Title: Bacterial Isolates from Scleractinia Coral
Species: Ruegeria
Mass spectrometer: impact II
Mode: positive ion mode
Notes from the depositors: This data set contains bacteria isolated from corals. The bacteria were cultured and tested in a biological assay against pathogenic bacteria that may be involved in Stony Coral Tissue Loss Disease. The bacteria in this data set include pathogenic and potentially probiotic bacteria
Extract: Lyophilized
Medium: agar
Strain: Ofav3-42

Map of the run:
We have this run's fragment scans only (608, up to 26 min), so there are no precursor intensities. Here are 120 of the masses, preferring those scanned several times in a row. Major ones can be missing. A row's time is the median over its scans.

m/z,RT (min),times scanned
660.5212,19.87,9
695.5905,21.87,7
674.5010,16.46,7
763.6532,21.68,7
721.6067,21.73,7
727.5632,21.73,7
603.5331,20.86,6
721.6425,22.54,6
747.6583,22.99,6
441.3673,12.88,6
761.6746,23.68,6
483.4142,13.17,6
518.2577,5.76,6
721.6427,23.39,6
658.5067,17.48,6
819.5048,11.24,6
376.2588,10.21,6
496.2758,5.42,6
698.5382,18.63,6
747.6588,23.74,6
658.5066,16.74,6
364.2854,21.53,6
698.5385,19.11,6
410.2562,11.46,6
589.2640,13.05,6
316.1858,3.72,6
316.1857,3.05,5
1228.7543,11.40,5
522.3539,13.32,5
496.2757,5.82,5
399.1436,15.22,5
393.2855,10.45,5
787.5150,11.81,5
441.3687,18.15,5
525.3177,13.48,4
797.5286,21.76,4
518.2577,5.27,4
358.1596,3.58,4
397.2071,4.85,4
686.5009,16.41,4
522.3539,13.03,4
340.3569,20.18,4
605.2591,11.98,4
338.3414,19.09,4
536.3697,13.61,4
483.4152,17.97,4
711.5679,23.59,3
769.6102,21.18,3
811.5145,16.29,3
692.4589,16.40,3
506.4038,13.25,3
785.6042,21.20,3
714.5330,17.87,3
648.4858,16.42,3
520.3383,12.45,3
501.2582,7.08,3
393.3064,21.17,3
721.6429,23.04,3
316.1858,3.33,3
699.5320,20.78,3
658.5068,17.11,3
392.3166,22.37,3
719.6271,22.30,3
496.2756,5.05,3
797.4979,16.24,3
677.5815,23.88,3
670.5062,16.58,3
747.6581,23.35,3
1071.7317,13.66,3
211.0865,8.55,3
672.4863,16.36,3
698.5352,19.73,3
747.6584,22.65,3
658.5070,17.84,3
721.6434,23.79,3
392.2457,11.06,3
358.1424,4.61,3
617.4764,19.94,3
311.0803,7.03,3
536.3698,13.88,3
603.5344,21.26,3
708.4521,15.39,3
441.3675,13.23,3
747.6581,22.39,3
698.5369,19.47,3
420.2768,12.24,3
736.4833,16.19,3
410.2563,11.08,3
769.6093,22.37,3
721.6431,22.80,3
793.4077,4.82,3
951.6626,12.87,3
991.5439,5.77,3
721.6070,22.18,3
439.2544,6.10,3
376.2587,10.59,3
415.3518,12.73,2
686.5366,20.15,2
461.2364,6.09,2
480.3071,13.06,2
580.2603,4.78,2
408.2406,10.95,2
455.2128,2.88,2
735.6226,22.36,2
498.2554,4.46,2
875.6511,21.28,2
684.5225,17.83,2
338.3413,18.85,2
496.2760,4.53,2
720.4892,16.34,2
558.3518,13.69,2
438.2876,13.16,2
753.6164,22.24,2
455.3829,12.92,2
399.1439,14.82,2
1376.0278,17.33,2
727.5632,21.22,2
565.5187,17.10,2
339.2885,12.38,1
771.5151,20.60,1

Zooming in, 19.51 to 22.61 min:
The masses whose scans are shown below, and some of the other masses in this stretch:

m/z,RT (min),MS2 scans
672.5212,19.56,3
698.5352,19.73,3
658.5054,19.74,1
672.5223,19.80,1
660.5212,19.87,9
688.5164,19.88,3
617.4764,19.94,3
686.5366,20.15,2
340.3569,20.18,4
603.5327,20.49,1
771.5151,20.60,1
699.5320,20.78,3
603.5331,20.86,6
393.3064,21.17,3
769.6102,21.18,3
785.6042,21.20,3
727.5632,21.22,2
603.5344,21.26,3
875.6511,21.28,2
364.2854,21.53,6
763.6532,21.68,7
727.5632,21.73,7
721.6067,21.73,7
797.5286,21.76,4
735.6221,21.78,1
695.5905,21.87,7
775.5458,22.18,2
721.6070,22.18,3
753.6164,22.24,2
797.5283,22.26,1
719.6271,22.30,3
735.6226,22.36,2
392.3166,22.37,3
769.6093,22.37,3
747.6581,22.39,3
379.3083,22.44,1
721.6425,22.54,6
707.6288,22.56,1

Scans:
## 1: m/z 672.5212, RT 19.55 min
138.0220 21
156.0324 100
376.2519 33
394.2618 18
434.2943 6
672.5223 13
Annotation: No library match. Candidate ion formulas, none certain: C38H74NO6S+ 0.52. Assuming C38H74NO6S+: fragments: 434.2943 C22H44NO5S+, 394.2618 C19H40NO5S+, 376.2519 C19H38NO4S+, 156.0324 C3H10NO4S+.

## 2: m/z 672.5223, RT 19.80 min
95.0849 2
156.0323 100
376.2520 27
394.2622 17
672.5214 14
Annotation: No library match. Candidate ion formulas, none certain: C38H74NO6S+ 0.64. Assuming C38H74NO6S+: assigned ions: 394.2622 C19H40NO5S+, 376.2520 C19H38NO4S+, 156.0323 C3H10NO4S+.

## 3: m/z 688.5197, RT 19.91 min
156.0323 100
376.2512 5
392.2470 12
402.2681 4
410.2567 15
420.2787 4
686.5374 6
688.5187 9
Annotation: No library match. Candidate ion formulas, none certain: C38H76NO5P2+ 0.16.

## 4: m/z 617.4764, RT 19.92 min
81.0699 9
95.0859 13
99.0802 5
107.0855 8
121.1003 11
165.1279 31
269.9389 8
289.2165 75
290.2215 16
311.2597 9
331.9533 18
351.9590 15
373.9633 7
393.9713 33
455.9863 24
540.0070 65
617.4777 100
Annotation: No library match. No formula scored well. Small ions: 165.1279 C11H17O+, 121.1003 C9H13+, 107.0855 C8H11+, 95.0859 C7H11+, 81.0699 C6H9+.

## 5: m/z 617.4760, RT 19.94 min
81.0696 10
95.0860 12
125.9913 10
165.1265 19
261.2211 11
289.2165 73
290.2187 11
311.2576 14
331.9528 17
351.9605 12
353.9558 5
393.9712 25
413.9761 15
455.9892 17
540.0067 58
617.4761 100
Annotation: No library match. No formula scored well. Small ions: 95.0860 C7H11+, 81.0696 C6H9+.

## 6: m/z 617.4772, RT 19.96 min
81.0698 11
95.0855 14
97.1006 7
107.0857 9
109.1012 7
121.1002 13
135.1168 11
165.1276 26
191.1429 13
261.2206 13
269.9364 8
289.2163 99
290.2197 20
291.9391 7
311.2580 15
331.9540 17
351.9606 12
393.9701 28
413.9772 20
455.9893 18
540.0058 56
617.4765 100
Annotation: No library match. No formula scored well. Small ions: 165.1276 C11H17O+, 135.1168 C10H15+, 109.1012 C8H13+, 107.0857 C8H11+, 97.1006 C7H13+, 95.0855 C7H11+, 81.0698 C6H9+.

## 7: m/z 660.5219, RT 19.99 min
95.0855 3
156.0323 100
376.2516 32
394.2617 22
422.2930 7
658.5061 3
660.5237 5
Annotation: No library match. Candidate ion formulas, none certain: C37H74NO6S+ 0.08.

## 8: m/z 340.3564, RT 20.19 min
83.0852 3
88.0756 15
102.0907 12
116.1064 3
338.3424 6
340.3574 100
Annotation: Ion C22H46NO+, likely [M+H]+ of C22H45NO; structure open. (p = 0.89).
Chance of each structure for C22H45NO [M+H]+: 35% Docosanamide, CCCCCCCCCCCCCCCCCCCCCC(N)=O; 4% 4-octadecylmorpholine, CCCCCCCCCCCCCCCCCCN1CCOCC1; 61% other
Annotated peaks: 340.3574 = C22H46NO+ (precursor); 116.1064 = C6H14NO+; 102.0907 = C5H12NO+; 88.0756 = C4H10NO+; 83.0852 = C6H11+

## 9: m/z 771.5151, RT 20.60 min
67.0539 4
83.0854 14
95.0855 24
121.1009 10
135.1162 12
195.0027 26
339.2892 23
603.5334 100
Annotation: Ion formula probably C42H76O10P+.
Annotated peaks: 603.5334 = C39H71O4+; 339.2892 = C21H39O3+; 135.1162 = C10H15+; 121.1009 = C9H13+; 95.0855 = C7H11+; 83.0854 = C6H11+; 67.0539 = C5H7+

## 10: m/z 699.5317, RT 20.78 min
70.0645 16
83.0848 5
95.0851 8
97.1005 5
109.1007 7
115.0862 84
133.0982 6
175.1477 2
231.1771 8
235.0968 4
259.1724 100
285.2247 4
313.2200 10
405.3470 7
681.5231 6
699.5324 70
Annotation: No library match. No formula scored well. Small ions: 115.0862 C5H11N2O+, 109.1007 C8H13+, 97.1005 C7H13+, 95.0851 C7H11+, 70.0645 C4H8N+. Possible markers: 70.0645 (proline immonium).

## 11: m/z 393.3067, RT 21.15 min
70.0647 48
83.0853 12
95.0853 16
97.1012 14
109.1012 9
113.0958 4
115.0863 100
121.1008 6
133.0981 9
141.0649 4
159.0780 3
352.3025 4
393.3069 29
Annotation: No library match. No formula scored well. Small ions: 121.1008 C9H13+, 115.0863 C5H11N2O+, 109.1012 C8H13+, 97.1012 C7H13+, 95.0853 C7H11+, 83.0853 C6H11+, 70.0647 C4H8N+. Possible markers: 70.0647 (proline immonium).

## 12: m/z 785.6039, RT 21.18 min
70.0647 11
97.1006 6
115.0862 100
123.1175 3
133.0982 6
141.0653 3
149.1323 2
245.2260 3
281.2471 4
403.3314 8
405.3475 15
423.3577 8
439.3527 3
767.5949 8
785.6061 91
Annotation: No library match. No formula scored well. Small ions: 115.0862 C5H11N2O+, 97.1006 C7H13+, 70.0647 C4H8N+.

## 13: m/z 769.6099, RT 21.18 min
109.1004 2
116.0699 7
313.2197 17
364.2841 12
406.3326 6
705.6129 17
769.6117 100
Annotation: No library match. No formula scored well. Small ions: 116.0699 C5H10NO2+, 109.1004 C8H13+.

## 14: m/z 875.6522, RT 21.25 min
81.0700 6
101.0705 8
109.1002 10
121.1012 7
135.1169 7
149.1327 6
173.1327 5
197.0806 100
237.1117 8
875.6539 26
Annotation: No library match. No formula scored well. Small ions: 173.1327 C13H17+, 149.1327 C11H17+, 135.1169 C10H15+, 121.1012 C9H13+, 101.0705 C4H9N2O+, 81.0700 C6H9+.

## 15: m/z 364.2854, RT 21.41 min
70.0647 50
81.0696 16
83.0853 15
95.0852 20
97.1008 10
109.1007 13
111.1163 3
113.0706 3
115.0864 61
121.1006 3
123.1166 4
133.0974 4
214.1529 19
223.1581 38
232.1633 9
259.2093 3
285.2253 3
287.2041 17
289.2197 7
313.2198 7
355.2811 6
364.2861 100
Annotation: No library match. No formula scored well. Small ions: 123.1166 C9H15+, 121.1006 C9H13+, 115.0864 C5H11N2O+, 113.0706 C5H9N2O+, 111.1163 C8H15+, 109.1007 C8H13+, 97.1008 C7H13+, 95.0852 C7H11+, 83.0853 C6H11+, 81.0696 C6H9+, 70.0647 C4H8N+. Possible markers: 70.0647 (proline immonium).

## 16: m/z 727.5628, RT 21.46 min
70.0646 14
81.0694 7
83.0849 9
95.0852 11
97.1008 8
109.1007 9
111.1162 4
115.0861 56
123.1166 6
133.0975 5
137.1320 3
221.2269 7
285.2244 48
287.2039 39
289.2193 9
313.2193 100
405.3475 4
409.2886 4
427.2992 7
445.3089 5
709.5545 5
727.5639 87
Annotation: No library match. No formula scored well. Small ions: 123.1166 C9H15+, 115.0861 C5H11N2O+, 109.1007 C8H13+, 97.1008 C7H13+, 95.0852 C7H11+, 83.0849 C6H11+, 81.0694 C6H9+, 70.0646 C4H8N+.

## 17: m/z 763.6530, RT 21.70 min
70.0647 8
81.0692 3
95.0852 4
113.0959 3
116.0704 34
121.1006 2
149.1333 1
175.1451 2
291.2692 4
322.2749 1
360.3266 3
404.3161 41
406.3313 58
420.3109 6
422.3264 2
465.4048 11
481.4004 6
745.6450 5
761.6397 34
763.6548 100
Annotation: Ion formula probably C46H87N2O6+. (p = 0.66).
Annotated peaks: 763.6548 = C46H87N2O6+ (precursor); 745.6450 = C46H85N2O5+; 481.4004 = C28H53N2O4+; 465.4048 = C28H53N2O3+; 420.3109 = C25H42NO4+; 406.3313 = C25H44NO3+; 404.3161 = C25H42NO3+; 360.3266 = C24H42NO+; 291.2692 = C20H35O+; 116.0704 = C5H10NO2+; 113.0959 = C7H13O+; 95.0852 = C7H11+; 81.0692 = C6H9+; 70.0647 = C4H8N+

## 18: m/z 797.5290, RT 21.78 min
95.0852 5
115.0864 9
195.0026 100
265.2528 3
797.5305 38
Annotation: Ion formula probably C42H79NaO10P+.
Annotated peaks: 797.5305 = C42H79NaO10P+ (precursor); 195.0026 = C3H9NaO6P+; 95.0852 = C7H11+

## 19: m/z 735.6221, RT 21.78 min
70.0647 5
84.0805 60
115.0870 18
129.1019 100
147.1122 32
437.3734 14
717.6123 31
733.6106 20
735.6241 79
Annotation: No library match. Candidate ion formulas, none certain: C44H83N2O6+ 0.75. The first would be C44H82N2O6 as [M+H]+. Assuming C44H83N2O6+: fragment formulas: 717.6123 C44H81N2O5+, 437.3734 C26H49N2O3+, 147.1122 C6H15N2O2+, 129.1019 C6H13N2O+, 115.0870 C5H11N2O+, 84.0805 C5H10N+, 70.0647 C4H8N+. Neutral losses: H2O to 717.6123.

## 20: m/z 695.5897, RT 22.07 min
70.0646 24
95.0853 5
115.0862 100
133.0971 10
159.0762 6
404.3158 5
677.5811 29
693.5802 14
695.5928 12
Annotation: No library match. Candidate ion formulas, none certain: C41H79N2O6+ 0.23. Neutral losses: H2O to 677.5811. Small ions: 159.0762 C6H11N2O3+, 115.0862 C5H11N2O+, 70.0646 C4H8N+. Possible markers: 70.0646 (proline immonium).

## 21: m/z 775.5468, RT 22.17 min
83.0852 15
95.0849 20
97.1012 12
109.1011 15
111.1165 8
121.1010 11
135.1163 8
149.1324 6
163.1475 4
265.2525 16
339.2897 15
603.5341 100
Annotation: Ion formula probably C42H80O10P+.
Annotated peaks: 603.5341 = C39H71O4+; 339.2897 = C21H39O3+; 265.2525 = C18H33O+; 149.1324 = C11H17+; 135.1163 = C10H15+; 121.1010 = C9H13+; 111.1165 = C8H15+; 109.1011 = C8H13+; 97.1012 = C7H13+; 95.0849 = C7H11+; 83.0852 = C6H11+

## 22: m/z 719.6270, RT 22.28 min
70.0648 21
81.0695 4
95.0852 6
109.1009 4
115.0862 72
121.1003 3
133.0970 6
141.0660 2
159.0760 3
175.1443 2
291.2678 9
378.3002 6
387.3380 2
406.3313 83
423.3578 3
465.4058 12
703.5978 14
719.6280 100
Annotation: Ion C44H83N2O5+, likely [M+H]+ of C44H82N2O5; structure open. (p = 0.95). Likely class: Carboxylic acids and derivatives.
Chance of each structure for C44H82N2O5 [M+H]+: 22% CCCCCCCCC=CC(CCCCCCCCC(=O)NC(CCCN)C(=O)O)OC(=O)CCCCCCCC=CCCCCCCCCC; 3% CCCCCCCCC=CCCCCCCCC(CC(=O)NC(CCCN)C(=O)O)OC(=O)CCCCCCCC=CCCCCCCCCC (in silico); 75% other
Annotated peaks: 719.6280 = C44H83N2O5+ (precursor); 703.5978 = C43H79N2O5+; 465.4058 = C28H53N2O3+; 423.3578 = C25H47N2O3+; 406.3313 = C25H44NO3+; 378.3002 = C23H40NO3+; 291.2678 = C20H35O+; 133.0970 = C5H13N2O2+; 115.0862 = C5H11N2O+; 109.1009 = C8H13+; 95.0852 = C7H11+; 81.0695 = C6H9+; 70.0648 = C4H8N+

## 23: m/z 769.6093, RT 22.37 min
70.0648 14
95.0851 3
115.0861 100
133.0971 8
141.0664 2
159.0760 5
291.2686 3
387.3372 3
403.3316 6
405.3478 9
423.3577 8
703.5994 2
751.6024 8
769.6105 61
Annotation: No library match. No formula scored well. Small ions: 159.0760 C6H11N2O3+, 133.0971 C5H13N2O2+, 115.0861 C5H11N2O+, 70.0648 C4H8N+.

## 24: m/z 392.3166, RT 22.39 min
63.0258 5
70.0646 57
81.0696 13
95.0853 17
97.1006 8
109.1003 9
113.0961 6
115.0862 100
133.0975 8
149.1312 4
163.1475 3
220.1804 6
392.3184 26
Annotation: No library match. No formula scored well. Small ions: 115.0862 C5H11N2O+, 109.1003 C8H13+, 97.1006 C7H13+, 95.0853 C7H11+, 81.0696 C6H9+, 70.0646 C4H8N+. Possible markers: 70.0646 (proline immonium).

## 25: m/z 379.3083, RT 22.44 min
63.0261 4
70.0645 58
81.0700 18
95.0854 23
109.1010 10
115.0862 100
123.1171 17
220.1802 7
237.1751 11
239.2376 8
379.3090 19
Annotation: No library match. No formula scored well. Small ions: 123.1171 C9H15+, 115.0862 C5H11N2O+, 109.1010 C8H13+, 95.0854 C7H11+, 81.0700 C6H9+, 70.0645 C4H8N+. Possible markers: 70.0645 (proline immonium).

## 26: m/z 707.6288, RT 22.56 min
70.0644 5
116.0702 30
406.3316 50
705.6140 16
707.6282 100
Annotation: Ion C43H83N2O5+, likely [M+NH4]+ of C43H79NO5; structure open. (p = 0.81). Likely class: Carboxylic acids and derivatives.
Chance of each structure for C43H79NO5 [M+NH4]+: 24% CCCCCCCCC=CCCCCCCCC(=O)OC(CCCCCCCC=CCCCCCCCC)CC(=O)NC(C(=O)O)C(C)C; 76% other
Annotated peaks: 707.6282 = C43H83N2O5+ (precursor); 406.3316 = C25H44NO3+; 116.0702 = C5H10NO2+; 70.0644 = C4H8N+

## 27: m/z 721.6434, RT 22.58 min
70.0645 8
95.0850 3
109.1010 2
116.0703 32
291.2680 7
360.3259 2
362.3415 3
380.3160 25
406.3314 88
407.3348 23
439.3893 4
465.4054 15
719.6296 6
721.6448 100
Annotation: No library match. No formula scored well. Small ions: 116.0703 C5H10NO2+, 70.0645 C4H8N+.

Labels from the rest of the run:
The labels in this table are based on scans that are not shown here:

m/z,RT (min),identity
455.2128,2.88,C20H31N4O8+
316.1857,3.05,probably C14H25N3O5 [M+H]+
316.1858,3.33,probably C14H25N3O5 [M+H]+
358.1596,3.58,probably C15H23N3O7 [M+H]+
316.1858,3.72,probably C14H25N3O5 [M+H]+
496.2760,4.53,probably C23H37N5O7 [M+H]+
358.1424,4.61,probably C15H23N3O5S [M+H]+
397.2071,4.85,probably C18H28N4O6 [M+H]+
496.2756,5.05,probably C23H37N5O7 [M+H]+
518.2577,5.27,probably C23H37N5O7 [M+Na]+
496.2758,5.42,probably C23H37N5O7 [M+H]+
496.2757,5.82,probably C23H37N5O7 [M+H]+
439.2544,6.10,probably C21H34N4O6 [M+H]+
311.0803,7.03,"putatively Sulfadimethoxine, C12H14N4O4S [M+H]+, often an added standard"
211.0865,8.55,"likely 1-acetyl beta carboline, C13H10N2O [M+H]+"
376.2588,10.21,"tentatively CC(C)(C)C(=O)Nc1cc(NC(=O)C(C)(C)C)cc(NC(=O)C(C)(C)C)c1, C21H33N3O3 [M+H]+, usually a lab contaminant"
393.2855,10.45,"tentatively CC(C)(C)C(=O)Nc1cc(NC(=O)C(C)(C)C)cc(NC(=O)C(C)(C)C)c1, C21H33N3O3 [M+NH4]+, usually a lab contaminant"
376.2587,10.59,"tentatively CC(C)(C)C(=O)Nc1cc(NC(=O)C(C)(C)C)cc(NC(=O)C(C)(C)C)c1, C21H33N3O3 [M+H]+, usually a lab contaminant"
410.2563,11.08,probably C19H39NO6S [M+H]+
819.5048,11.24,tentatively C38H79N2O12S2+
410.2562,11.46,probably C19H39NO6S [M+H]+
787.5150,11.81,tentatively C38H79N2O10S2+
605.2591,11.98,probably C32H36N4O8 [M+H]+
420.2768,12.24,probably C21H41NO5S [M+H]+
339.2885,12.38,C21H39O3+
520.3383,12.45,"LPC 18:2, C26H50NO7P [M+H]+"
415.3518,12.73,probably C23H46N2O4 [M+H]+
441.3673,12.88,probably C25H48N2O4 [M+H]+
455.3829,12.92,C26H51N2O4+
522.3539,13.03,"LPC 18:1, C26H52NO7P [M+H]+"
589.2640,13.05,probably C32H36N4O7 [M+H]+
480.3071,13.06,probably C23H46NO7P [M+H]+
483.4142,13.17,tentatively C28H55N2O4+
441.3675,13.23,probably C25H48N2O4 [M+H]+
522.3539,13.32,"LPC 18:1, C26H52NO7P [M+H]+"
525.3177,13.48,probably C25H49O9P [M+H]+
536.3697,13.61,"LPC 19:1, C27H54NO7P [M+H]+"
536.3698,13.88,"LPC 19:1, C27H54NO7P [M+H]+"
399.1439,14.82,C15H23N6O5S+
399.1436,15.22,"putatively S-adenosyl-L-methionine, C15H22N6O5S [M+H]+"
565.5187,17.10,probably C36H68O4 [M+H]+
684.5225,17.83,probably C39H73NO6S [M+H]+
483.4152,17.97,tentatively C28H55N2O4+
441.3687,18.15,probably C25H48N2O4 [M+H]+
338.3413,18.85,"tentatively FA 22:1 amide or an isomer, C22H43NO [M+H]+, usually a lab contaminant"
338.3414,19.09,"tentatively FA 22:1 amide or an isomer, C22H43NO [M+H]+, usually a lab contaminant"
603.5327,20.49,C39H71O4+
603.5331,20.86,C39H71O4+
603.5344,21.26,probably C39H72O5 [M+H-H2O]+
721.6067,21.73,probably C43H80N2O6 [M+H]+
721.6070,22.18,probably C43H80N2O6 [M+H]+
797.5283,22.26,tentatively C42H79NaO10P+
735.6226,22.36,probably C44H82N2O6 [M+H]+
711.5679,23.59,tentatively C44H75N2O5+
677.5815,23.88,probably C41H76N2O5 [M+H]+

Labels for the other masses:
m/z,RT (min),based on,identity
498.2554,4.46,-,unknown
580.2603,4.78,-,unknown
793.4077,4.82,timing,probably [2M+H]+ of the molecule that gives 397.2071 (C18H28N4O6)
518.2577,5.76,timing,probably [M+Na]+ of the molecule that gives 496.2757 (C23H37N5O7)
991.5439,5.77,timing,probably [2M+H]+ of the molecule that gives 496.2757 (C23H37N5O7)
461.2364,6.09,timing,probably [M+Na]+ of the molecule that gives 439.2544 (C21H34N4O6)
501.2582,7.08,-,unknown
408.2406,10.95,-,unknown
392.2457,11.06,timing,probably [M+H-H2O]+ of the molecule that gives 410.2563 (C19H39NO6S)
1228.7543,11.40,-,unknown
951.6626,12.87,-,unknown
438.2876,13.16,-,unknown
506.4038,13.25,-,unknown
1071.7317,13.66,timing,probably [2M+H]+ of the molecule that gives 536.3697 (LPC 19:1)
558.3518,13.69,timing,probably [M+Na]+ of the molecule that gives 536.3697 (LPC 19:1)
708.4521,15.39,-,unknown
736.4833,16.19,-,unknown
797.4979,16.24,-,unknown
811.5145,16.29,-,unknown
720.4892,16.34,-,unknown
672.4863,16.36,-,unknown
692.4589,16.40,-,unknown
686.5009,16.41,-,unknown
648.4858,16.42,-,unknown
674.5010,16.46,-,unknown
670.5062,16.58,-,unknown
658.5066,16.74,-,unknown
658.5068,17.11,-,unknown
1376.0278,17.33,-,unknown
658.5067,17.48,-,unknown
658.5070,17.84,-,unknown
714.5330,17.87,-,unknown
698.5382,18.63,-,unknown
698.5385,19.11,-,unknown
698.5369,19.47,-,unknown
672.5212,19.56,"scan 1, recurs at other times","unknown (perhaps background, or a peak's tail)"
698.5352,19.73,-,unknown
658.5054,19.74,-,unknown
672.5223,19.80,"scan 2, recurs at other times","unknown (perhaps background, or a peak's tail)"
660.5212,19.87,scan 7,unknown
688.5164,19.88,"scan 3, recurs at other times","unknown (perhaps background, or a peak's tail)"
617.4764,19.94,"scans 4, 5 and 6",unknown
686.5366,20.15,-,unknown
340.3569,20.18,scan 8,probably C22H45NO [M+H]+
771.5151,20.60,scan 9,tentatively C42H76O10P+
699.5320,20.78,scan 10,unknown
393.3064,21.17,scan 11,unknown
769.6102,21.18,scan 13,unknown
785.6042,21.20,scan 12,unknown
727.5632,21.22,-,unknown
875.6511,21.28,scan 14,unknown
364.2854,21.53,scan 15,unknown
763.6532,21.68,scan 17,tentatively C46H87N2O6+
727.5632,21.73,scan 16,unknown
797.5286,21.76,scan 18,tentatively C42H79NaO10P+
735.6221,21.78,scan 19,unknown
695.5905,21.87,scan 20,unknown
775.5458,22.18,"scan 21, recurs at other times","tentatively C42H80O10P+ (perhaps background, or a peak's tail)"
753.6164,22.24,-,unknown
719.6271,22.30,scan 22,probably C44H82N2O5 [M+H]+
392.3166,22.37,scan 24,unknown
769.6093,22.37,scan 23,unknown
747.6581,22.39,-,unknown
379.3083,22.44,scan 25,unknown
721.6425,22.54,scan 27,unknown
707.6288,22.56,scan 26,probably C43H79NO5 [M+NH4]+
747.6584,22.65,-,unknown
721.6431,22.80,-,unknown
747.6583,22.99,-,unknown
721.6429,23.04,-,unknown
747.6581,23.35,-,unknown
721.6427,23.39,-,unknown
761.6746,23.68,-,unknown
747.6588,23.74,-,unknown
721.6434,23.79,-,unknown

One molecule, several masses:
- At 4.85 min, 2 masses probably come from one molecule, C18H28N4O6: 397.2071 [M+H]+ and 793.4077 [2M+H]+.
- At 5.82 min, 3 masses probably come from one molecule, C23H37N5O7: 496.2757 [M+H]+, 518.2577 [M+Na]+ and 991.5439 [2M+H]+.
- At 6.10 min, 2 masses probably come from one molecule, C21H34N4O6: 439.2544 [M+H]+ and 461.2364 [M+Na]+.
- At 11.08 min, 2 masses probably come from one molecule, C19H39NO6S: 410.2563 [M+H]+ and 392.2457 [M+H-H2O]+.
- At 13.61 min, 3 masses probably come from one molecule, LPC 19:1 (C27H54NO7P): 536.3697 [M+H]+, 558.3518 [M+Na]+ and 1071.7317 [2M+H]+.